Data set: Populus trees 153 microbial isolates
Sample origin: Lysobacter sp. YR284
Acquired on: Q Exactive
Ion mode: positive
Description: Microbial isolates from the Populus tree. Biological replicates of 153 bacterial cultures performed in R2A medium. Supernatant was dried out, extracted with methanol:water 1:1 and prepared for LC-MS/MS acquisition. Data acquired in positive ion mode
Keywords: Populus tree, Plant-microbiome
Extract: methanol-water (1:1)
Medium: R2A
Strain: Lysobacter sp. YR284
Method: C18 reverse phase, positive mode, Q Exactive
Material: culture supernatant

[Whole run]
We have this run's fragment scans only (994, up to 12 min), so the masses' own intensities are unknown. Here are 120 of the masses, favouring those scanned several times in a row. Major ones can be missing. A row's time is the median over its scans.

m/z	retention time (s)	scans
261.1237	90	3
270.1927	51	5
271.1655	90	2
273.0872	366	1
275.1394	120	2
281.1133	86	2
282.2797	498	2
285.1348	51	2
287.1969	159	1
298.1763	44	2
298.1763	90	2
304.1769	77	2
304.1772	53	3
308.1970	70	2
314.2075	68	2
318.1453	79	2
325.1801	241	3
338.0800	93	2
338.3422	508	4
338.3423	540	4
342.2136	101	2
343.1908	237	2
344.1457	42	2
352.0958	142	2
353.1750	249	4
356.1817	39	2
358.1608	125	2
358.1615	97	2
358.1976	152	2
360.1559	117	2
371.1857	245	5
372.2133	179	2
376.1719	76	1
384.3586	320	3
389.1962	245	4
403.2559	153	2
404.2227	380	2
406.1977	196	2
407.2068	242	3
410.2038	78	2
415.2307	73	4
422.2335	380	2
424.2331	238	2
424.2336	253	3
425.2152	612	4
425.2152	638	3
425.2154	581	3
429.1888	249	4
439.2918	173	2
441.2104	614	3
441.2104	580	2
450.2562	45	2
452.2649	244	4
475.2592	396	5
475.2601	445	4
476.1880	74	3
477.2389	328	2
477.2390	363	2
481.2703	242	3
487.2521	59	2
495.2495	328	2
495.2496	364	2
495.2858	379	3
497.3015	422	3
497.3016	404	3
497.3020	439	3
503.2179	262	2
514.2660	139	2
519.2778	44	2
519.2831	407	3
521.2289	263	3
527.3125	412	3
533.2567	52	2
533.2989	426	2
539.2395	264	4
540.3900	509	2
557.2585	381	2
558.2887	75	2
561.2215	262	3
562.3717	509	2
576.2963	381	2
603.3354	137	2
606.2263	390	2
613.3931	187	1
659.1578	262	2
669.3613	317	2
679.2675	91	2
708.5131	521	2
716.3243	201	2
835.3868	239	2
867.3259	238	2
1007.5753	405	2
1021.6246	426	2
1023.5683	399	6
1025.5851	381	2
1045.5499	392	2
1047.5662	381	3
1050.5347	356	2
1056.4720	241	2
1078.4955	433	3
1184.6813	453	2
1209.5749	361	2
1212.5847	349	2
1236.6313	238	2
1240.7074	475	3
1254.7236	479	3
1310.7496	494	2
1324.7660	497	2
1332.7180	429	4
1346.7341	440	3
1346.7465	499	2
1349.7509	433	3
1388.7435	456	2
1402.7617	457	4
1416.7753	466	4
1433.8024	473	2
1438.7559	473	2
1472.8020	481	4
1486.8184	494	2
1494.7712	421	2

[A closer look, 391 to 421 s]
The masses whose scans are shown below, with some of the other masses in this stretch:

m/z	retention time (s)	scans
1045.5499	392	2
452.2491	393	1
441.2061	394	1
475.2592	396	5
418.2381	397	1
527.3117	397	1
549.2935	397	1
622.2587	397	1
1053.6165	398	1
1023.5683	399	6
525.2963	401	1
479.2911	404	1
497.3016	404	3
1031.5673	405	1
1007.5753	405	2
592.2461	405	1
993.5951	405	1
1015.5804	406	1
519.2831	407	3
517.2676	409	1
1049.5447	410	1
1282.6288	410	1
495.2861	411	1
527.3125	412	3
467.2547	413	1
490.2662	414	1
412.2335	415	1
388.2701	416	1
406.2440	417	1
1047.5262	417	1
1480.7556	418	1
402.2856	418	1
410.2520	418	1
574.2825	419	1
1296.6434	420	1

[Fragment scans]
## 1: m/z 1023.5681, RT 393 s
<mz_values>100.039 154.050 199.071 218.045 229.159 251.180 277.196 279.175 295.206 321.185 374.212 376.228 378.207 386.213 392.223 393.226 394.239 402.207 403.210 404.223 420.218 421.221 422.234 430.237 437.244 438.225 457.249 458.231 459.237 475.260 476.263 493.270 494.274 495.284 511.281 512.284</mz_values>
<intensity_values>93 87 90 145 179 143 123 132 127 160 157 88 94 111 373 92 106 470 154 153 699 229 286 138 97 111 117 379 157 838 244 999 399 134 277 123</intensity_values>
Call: Small ions: 154.050 C7H8NO3+, 100.039 C4H6NO2+.

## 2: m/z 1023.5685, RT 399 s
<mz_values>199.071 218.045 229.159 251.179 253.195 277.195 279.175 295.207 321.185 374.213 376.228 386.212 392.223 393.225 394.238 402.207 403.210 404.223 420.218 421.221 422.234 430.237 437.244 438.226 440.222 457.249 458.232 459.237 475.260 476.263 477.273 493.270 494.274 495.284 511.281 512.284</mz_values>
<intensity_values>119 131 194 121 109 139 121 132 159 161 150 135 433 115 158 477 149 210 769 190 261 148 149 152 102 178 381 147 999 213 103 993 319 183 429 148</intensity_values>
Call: Unknown.

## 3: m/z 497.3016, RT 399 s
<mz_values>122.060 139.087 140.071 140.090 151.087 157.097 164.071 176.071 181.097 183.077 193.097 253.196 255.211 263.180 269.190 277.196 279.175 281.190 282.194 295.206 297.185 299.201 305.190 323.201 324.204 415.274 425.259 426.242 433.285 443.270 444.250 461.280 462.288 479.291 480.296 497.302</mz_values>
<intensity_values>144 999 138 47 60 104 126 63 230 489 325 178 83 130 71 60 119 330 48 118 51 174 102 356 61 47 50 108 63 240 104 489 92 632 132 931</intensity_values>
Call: Ion formula C29H41N2O5+; adduct and structure open.
Peaks: m/z 122.060 C7H8NO+ | m/z 139.087 C7H11N2O+ | m/z 140.071 C7H10NO2+ | m/z 151.087 C8H11N2O+ | m/z 157.097 C7H13N2O2+ | m/z 164.071 C9H10NO2+ | m/z 176.071 C10H10NO2+ | m/z 181.097 C9H13N2O2+ | m/z 183.077 C8H11N2O3+ | m/z 193.097 C10H13N2O2+ | m/z 253.196 C19H25+ | m/z 255.211 C19H27+ | m/z 263.180 C20H23+ | m/z 269.190 C19H25O+ | m/z 277.196 C21H25+ | m/z 279.175 C20H23O+ | m/z 281.190 C20H25O+ | m/z 295.206 C21H27O+ | m/z 297.185 C20H25O2+ | m/z 299.201 C20H27O2+ | m/z 305.190 C22H25O+ | m/z 323.201 C22H27O2+ | m/z 415.274 C28H35N2O+ | m/z 425.259 C29H33N2O+ | m/z 426.242 C29H32NO2+ | m/z 433.285 C28H37N2O2+ | m/z 443.270 C29H35N2O2+ | m/z 461.280 C29H37N2O3+ | m/z 479.291 C29H39N2O4+ | m/z 497.302 C29H41N2O5+ precursor

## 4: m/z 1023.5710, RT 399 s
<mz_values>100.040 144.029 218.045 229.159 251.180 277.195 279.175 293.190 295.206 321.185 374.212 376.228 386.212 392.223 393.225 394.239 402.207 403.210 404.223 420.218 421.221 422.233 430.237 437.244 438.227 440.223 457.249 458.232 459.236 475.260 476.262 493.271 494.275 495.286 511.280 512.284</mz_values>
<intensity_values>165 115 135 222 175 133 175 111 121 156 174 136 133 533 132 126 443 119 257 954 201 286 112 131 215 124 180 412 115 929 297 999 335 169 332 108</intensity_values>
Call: Small ions: 100.040 C4H6NO2+.

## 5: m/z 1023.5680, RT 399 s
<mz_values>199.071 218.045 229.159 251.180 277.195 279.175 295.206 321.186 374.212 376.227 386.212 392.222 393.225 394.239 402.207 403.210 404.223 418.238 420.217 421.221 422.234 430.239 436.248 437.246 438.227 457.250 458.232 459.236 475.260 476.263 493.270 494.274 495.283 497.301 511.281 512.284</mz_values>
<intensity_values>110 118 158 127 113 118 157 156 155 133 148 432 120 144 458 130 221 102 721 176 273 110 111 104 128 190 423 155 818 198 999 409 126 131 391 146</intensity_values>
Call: No confident match or formula.

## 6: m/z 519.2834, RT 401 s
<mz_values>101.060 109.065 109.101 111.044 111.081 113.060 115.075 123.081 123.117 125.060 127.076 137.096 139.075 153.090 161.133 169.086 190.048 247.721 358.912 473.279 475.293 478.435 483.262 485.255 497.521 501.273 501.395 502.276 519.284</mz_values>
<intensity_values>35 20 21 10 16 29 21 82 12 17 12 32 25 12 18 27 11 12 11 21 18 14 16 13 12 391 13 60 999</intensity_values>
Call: C29H40N2NaO5+; most likely C29H40N2O5 as [M+Na]+. No structure assigned.
Peaks: m/z 101.060 C5H9O2+ | m/z 109.065 C7H9O+ | m/z 109.101 C8H13+ | m/z 111.081 C7H11O+ | m/z 113.060 C6H9O2+ | m/z 115.075 C6H11O2+ | m/z 123.081 C8H11O+ | m/z 125.060 C7H9O2+ | m/z 137.096 C9H13O+ | m/z 139.075 C8H11O2+ | m/z 161.133 C12H17+ | m/z 169.086 C9H13O3+ | m/z 473.279 C28H38N2NaO3+ | m/z 475.293 C28H40N2NaO3+ | m/z 501.273 C29H38N2NaO4+ | m/z 519.284 C29H40N2NaO5+ precursor

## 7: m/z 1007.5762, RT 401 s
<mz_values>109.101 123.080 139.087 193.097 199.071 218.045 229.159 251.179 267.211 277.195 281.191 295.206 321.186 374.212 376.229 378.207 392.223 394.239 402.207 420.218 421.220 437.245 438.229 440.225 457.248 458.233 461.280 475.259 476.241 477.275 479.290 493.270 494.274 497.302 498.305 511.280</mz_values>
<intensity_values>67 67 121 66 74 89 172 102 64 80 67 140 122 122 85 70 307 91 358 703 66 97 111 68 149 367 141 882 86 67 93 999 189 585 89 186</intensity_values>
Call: Small ions: 139.087 C7H11N2O+, 123.080 C8H11O+, 109.101 C8H13+.

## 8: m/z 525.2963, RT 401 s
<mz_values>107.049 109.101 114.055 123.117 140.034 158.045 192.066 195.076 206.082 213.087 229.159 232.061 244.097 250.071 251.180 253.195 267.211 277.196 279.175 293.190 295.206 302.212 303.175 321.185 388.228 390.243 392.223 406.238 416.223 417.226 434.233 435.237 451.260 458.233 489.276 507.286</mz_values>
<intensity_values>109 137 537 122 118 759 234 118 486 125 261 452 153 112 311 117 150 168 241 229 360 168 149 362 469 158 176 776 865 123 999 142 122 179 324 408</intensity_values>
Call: C30H41N2O6+; most likely C30H40N2O6 as [M+H]+. No structure assigned.
Peaks: m/z 107.049 C7H7O+ | m/z 109.101 C8H13+ | m/z 114.055 C5H8NO2+ | m/z 123.117 C9H15+ | m/z 140.034 C6H6NO3+ | m/z 158.045 C6H8NO4+ | m/z 192.066 C10H10NO3+ | m/z 195.076 C9H11N2O3+ | m/z 206.082 C11H12NO3+ | m/z 213.087 C9H13N2O4+ | m/z 229.159 C16H21O+ | m/z 232.061 C12H10NO4+ | m/z 244.097 C14H14NO3+ | m/z 250.071 C12H12NO5+ | m/z 251.180 C19H23+ | m/z 253.195 C19H25+ | m/z 267.211 C20H27+ | m/z 277.196 C21H25+ | m/z 279.175 C20H23O+ | m/z 293.190 C21H25O+ | m/z 295.206 C21H27O+ | m/z 302.212 C19H28NO2+ | m/z 303.175 C22H23O+ | m/z 321.185 C22H25O2+ | m/z 388.228 C26H30NO2+ | m/z 390.243 C26H32NO2+ | m/z 392.223 C25H30NO3+ | m/z 406.238 C26H32NO3+ | m/z 416.223 C27H30NO3+ | m/z 434.233 C27H32NO4+ | m/z 451.260 C27H35N2O4+ | m/z 458.233 C29H32NO4+ | m/z 489.276 C30H37N2O4+ | m/z 507.286 C30H39N2O5+

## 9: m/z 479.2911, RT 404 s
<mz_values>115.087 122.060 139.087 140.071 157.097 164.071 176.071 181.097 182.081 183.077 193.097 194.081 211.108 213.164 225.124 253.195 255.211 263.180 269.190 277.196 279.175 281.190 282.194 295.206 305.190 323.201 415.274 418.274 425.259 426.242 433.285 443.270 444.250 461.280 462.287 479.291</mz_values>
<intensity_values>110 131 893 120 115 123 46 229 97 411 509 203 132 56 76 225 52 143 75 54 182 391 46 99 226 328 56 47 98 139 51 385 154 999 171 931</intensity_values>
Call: Ion formula C29H39N2O4+; adduct and structure open.
Peaks: m/z 115.087 C5H11N2O+ | m/z 122.060 C7H8NO+ | m/z 139.087 C7H11N2O+ | m/z 140.071 C7H10NO2+ | m/z 157.097 C7H13N2O2+ | m/z 164.071 C9H10NO2+ | m/z 176.071 C10H10NO2+ | m/z 181.097 C9H13N2O2+ | m/z 182.081 C9H12NO3+ | m/z 183.077 C8H11N2O3+ | m/z 193.097 C10H13N2O2+ | m/z 194.081 C10H12NO3+ | m/z 211.108 C10H15N2O3+ | m/z 213.164 C16H21+ | m/z 225.124 C11H17N2O3+ | m/z 253.195 C19H25+ | m/z 255.211 C19H27+ | m/z 263.180 C20H23+ | m/z 269.190 C19H25O+ | m/z 277.196 C21H25+ | m/z 279.175 C20H23O+ | m/z 281.190 C20H25O+ | m/z 295.206 C21H27O+ | m/z 305.190 C22H25O+ | m/z 323.201 C22H27O2+ | m/z 415.274 C28H35N2O+ | m/z 418.274 C28H36NO2+ | m/z 425.259 C29H33N2O+ | m/z 426.242 C29H32NO2+ | m/z 433.285 C28H37N2O2+ | m/z 443.270 C29H35N2O2+ | m/z 461.280 C29H37N2O3+ | m/z 462.287 C29H38N2O3+• | m/z 479.291 C29H39N2O4+ precursor

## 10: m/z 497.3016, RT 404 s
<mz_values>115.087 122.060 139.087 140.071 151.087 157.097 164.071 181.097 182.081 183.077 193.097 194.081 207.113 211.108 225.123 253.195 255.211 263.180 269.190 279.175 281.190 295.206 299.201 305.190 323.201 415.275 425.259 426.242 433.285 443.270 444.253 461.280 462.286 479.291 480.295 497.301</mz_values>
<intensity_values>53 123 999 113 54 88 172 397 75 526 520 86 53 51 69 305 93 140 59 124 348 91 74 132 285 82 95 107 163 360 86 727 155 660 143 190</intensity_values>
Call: Comes out with scan 6, and together they fit one molecule, C29H40N2O5, as [M+Na]+ there and [M+H]+ here. The ion is then C29H41N2O5+.
Peaks: m/z 122.060 C7H8NO+ | m/z 139.087 C7H11N2O+ | m/z 140.071 C7H10NO2+ | m/z 157.097 C7H13N2O2+ | m/z 164.071 C9H10NO2+ | m/z 181.097 C9H13N2O2+ | m/z 182.081 C9H12NO3+ | m/z 183.077 C8H11N2O3+ | m/z 193.097 C10H13N2O2+ | m/z 194.081 C10H12NO3+ | m/z 211.108 C10H15N2O3+ | m/z 253.195 C19H25+ | m/z 263.180 C20H23+ | m/z 269.190 C19H25O+ | m/z 279.175 C20H23O+ | m/z 281.190 C20H25O+ | m/z 295.206 C21H27O+ | m/z 299.201 C20H27O2+ | m/z 305.190 C22H25O+ | m/z 323.201 C22H27O2+ | m/z 433.285 C28H37N2O2+ | m/z 443.270 C29H35N2O2+ | m/z 444.253 C29H34NO3+ | m/z 461.280 C29H37N2O3+ | m/z 479.291 C29H39N2O4+ | m/z 497.301 C29H41N2O5+ precursor

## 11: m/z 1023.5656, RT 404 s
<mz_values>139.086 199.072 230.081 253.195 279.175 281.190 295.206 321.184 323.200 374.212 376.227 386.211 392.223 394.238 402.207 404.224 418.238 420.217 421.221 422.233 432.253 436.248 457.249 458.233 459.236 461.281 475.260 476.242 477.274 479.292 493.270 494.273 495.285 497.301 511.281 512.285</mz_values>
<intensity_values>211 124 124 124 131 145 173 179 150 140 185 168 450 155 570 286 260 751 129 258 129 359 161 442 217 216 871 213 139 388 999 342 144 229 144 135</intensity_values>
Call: Small ions: 139.086 C7H11N2O+.

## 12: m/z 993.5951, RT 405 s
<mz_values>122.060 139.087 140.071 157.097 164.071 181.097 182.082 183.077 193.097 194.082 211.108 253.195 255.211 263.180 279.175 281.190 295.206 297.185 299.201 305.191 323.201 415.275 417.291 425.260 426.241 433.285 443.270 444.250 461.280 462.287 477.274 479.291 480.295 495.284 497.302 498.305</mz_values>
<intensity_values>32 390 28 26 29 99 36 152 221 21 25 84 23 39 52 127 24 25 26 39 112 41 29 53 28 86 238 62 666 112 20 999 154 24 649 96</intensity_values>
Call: Appears at about the same time as scan 6, and the two masses fit one molecule, C29H40N2O5, as [M+Na]+ there and [2M+H]+ here. That would make the ion C58H81N4O10+.
Peaks: m/z 139.087 C7H11N2O+ | m/z 181.097 C9H13N2O2+ | m/z 183.077 C8H11N2O3+ | m/z 193.097 C10H13N2O2+ | m/z 253.195 C19H25+ | m/z 279.175 C20H23O+ | m/z 281.190 C20H25O+ | m/z 323.201 C22H27O2+ | m/z 433.285 C28H37N2O2+ | m/z 444.250 C24H34N3O5+ | m/z 479.291 C29H39N2O4+ | m/z 497.302 C29H41N2O5+

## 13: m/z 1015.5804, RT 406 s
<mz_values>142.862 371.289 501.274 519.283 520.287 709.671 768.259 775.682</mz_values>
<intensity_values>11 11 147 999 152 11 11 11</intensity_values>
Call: Comes out with scan 6, and together they fit one molecule, C29H40N2O5, as [M+Na]+ there and [2M+Na]+ here. So this ion is probably C58H80N4NaO10+.

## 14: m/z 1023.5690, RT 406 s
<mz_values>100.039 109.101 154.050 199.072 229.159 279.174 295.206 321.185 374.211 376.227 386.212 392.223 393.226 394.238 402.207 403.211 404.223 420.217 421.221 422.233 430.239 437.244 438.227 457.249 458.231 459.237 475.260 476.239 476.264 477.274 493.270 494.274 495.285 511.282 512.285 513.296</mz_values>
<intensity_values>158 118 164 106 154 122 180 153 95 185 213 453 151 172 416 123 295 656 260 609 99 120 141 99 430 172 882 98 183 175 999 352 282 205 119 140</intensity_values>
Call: Small ions: 154.050 C7H8NO3+, 109.101 C8H13+, 100.039 C4H6NO2+.

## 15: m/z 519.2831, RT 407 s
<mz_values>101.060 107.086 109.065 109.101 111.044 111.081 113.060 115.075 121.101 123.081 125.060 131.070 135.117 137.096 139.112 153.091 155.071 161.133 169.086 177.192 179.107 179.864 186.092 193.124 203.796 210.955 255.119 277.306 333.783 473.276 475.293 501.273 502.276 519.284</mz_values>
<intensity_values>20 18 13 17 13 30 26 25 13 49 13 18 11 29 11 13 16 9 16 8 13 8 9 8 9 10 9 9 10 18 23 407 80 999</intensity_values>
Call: C29H40N2NaO5+; most likely C29H40N2O5 as [M+Na]+. No structure assigned.
Peaks: m/z 101.060 C5H9O2+ | m/z 107.086 C8H11+ | m/z 109.101 C8H13+ | m/z 111.081 C7H11O+ | m/z 113.060 C6H9O2+ | m/z 115.075 C6H11O2+ | m/z 123.081 C8H11O+ | m/z 131.070 C6H11O3+ | m/z 137.096 C9H13O+ | m/z 473.276 C28H38N2NaO3+ | m/z 475.293 C28H40N2NaO3+ | m/z 501.273 C29H38N2NaO4+ | m/z 519.284 C29H40N2NaO5+ precursor

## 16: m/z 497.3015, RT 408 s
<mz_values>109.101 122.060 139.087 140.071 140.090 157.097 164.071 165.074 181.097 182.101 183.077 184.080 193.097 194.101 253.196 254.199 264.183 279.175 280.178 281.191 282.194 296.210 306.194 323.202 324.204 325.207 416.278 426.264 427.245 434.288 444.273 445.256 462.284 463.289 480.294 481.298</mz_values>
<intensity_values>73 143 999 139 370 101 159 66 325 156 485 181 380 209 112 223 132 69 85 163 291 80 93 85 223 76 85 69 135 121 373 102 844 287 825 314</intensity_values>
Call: Appears at about the same time as scan 6, and together they fit one molecule, C29H40N2O5, as [M+Na]+ there and [M+H]+ here. So this ion is probably C29H41N2O5+.
Peaks: m/z 109.101 C8H13+ | m/z 122.060 C7H8NO+ | m/z 139.087 C7H11N2O+ | m/z 140.071 C7H10NO2+ | m/z 157.097 C7H13N2O2+ | m/z 164.071 C9H10NO2+ | m/z 181.097 C9H13N2O2+ | m/z 183.077 C8H11N2O3+ | m/z 193.097 C10H13N2O2+ | m/z 253.196 C19H25+ | m/z 264.183 C15H24N2O2+• | m/z 279.175 C20H23O+ | m/z 281.191 C20H25O+ | m/z 282.194 C15H26N2O3+• | m/z 323.202 C22H27O2+ | m/z 324.204 C17H28N2O4+• | m/z 426.264 C26H36NO4+ | m/z 444.273 C26H38NO5+

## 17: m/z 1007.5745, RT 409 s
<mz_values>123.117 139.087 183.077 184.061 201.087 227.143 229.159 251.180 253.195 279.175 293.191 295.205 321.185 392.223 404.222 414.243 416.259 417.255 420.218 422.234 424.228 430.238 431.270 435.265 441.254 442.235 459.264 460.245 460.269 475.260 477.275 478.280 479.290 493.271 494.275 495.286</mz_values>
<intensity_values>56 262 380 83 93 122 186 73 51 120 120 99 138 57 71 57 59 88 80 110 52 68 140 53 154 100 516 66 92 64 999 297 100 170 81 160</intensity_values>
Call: Small ions: 139.087 C7H11N2O+, 123.117 C9H15+.

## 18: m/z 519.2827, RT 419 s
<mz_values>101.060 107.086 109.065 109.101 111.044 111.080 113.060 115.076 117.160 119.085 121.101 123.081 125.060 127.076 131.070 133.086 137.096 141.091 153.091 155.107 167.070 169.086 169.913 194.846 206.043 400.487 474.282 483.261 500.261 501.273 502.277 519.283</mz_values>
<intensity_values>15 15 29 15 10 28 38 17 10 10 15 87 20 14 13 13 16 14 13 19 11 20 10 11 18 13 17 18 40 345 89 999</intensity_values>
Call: C29H40N2NaO5+; most likely C29H40N2O5 as [M+Na]+. No structure assigned.
Peaks: m/z 101.060 C5H9O2+ | m/z 107.086 C8H11+ | m/z 109.065 C7H9O+ | m/z 109.101 C8H13+ | m/z 111.080 C7H11O+ | m/z 113.060 C6H9O2+ | m/z 115.076 C6H11O2+ | m/z 121.101 C9H13+ | m/z 123.081 C8H11O+ | m/z 125.060 C7H9O2+ | m/z 127.076 C7H11O2+ | m/z 137.096 C9H13O+ | m/z 155.107 C9H15O2+ | m/z 169.086 C9H13O3+ | m/z 206.043 C8H9NNaO4+ | m/z 501.273 C29H38N2NaO4+ | m/z 519.283 C29H40N2NaO5+ precursor

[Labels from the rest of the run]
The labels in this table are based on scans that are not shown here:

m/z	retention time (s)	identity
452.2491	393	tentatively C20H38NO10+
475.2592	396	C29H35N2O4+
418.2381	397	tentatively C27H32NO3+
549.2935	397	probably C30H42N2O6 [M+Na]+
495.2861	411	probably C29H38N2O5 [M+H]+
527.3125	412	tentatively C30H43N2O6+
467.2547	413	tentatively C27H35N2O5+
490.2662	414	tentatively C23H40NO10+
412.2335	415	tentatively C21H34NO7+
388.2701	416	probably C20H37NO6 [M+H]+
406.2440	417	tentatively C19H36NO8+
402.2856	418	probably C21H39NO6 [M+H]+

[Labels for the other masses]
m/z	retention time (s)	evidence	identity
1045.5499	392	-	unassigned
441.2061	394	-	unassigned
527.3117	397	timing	probably [M+H]+ of the molecule that gives 549.2935 (C30H42N2O6)
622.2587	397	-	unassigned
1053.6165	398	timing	probably [2M+H]+ of the molecule that gives 549.2935 (C30H42N2O6)
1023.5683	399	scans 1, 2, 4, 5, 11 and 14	unassigned
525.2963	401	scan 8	probably C30H40N2O6 [M+H]+
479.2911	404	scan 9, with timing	probably [M+H-H2O]+ of the molecule that gives 497.3016 (C29H40N2O5)
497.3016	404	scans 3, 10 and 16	probably C29H40N2O5 [M+H]+
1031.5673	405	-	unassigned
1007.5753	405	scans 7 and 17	unassigned
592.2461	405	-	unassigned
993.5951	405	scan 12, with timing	probably [2M+H]+ of the molecule that gives 497.3016 (C29H40N2O5)
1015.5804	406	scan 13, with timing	probably [2M+Na]+ of the molecule that gives 497.3016 (C29H40N2O5)
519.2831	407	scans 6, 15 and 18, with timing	probably [M+Na]+ of the molecule that gives 497.3016 (C29H40N2O5)
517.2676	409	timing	probably [M+Na]+ of the molecule that gives 495.2861 (C29H38N2O5)
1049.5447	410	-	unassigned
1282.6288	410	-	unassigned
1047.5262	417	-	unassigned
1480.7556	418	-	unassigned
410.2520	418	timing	probably [M+Na]+ of the molecule that gives 388.2701 (C20H37NO6)
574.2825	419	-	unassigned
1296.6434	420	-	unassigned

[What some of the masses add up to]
- At 397 s, 3 masses probably come from one molecule, C30H42N2O6: 549.2935 [M+Na]+, 527.3117 [M+H]+ and 1053.6165 [2M+H]+.
- At 404 s, 5 masses probably come from one molecule, C29H40N2O5: 497.3016 [M+H]+, 519.2831 [M+Na]+, 479.2911 [M+H-H2O]+, 993.5951 [2M+H]+ and 1015.5804 [2M+Na]+.
- At 411 s, 2 masses probably come from one molecule, C29H38N2O5: 495.2861 [M+H]+ and 517.2676 [M+Na]+.
- At 416 s, 2 masses probably come from one molecule, C20H37NO6: 388.2701 [M+H]+ and 410.2520 [M+Na]+.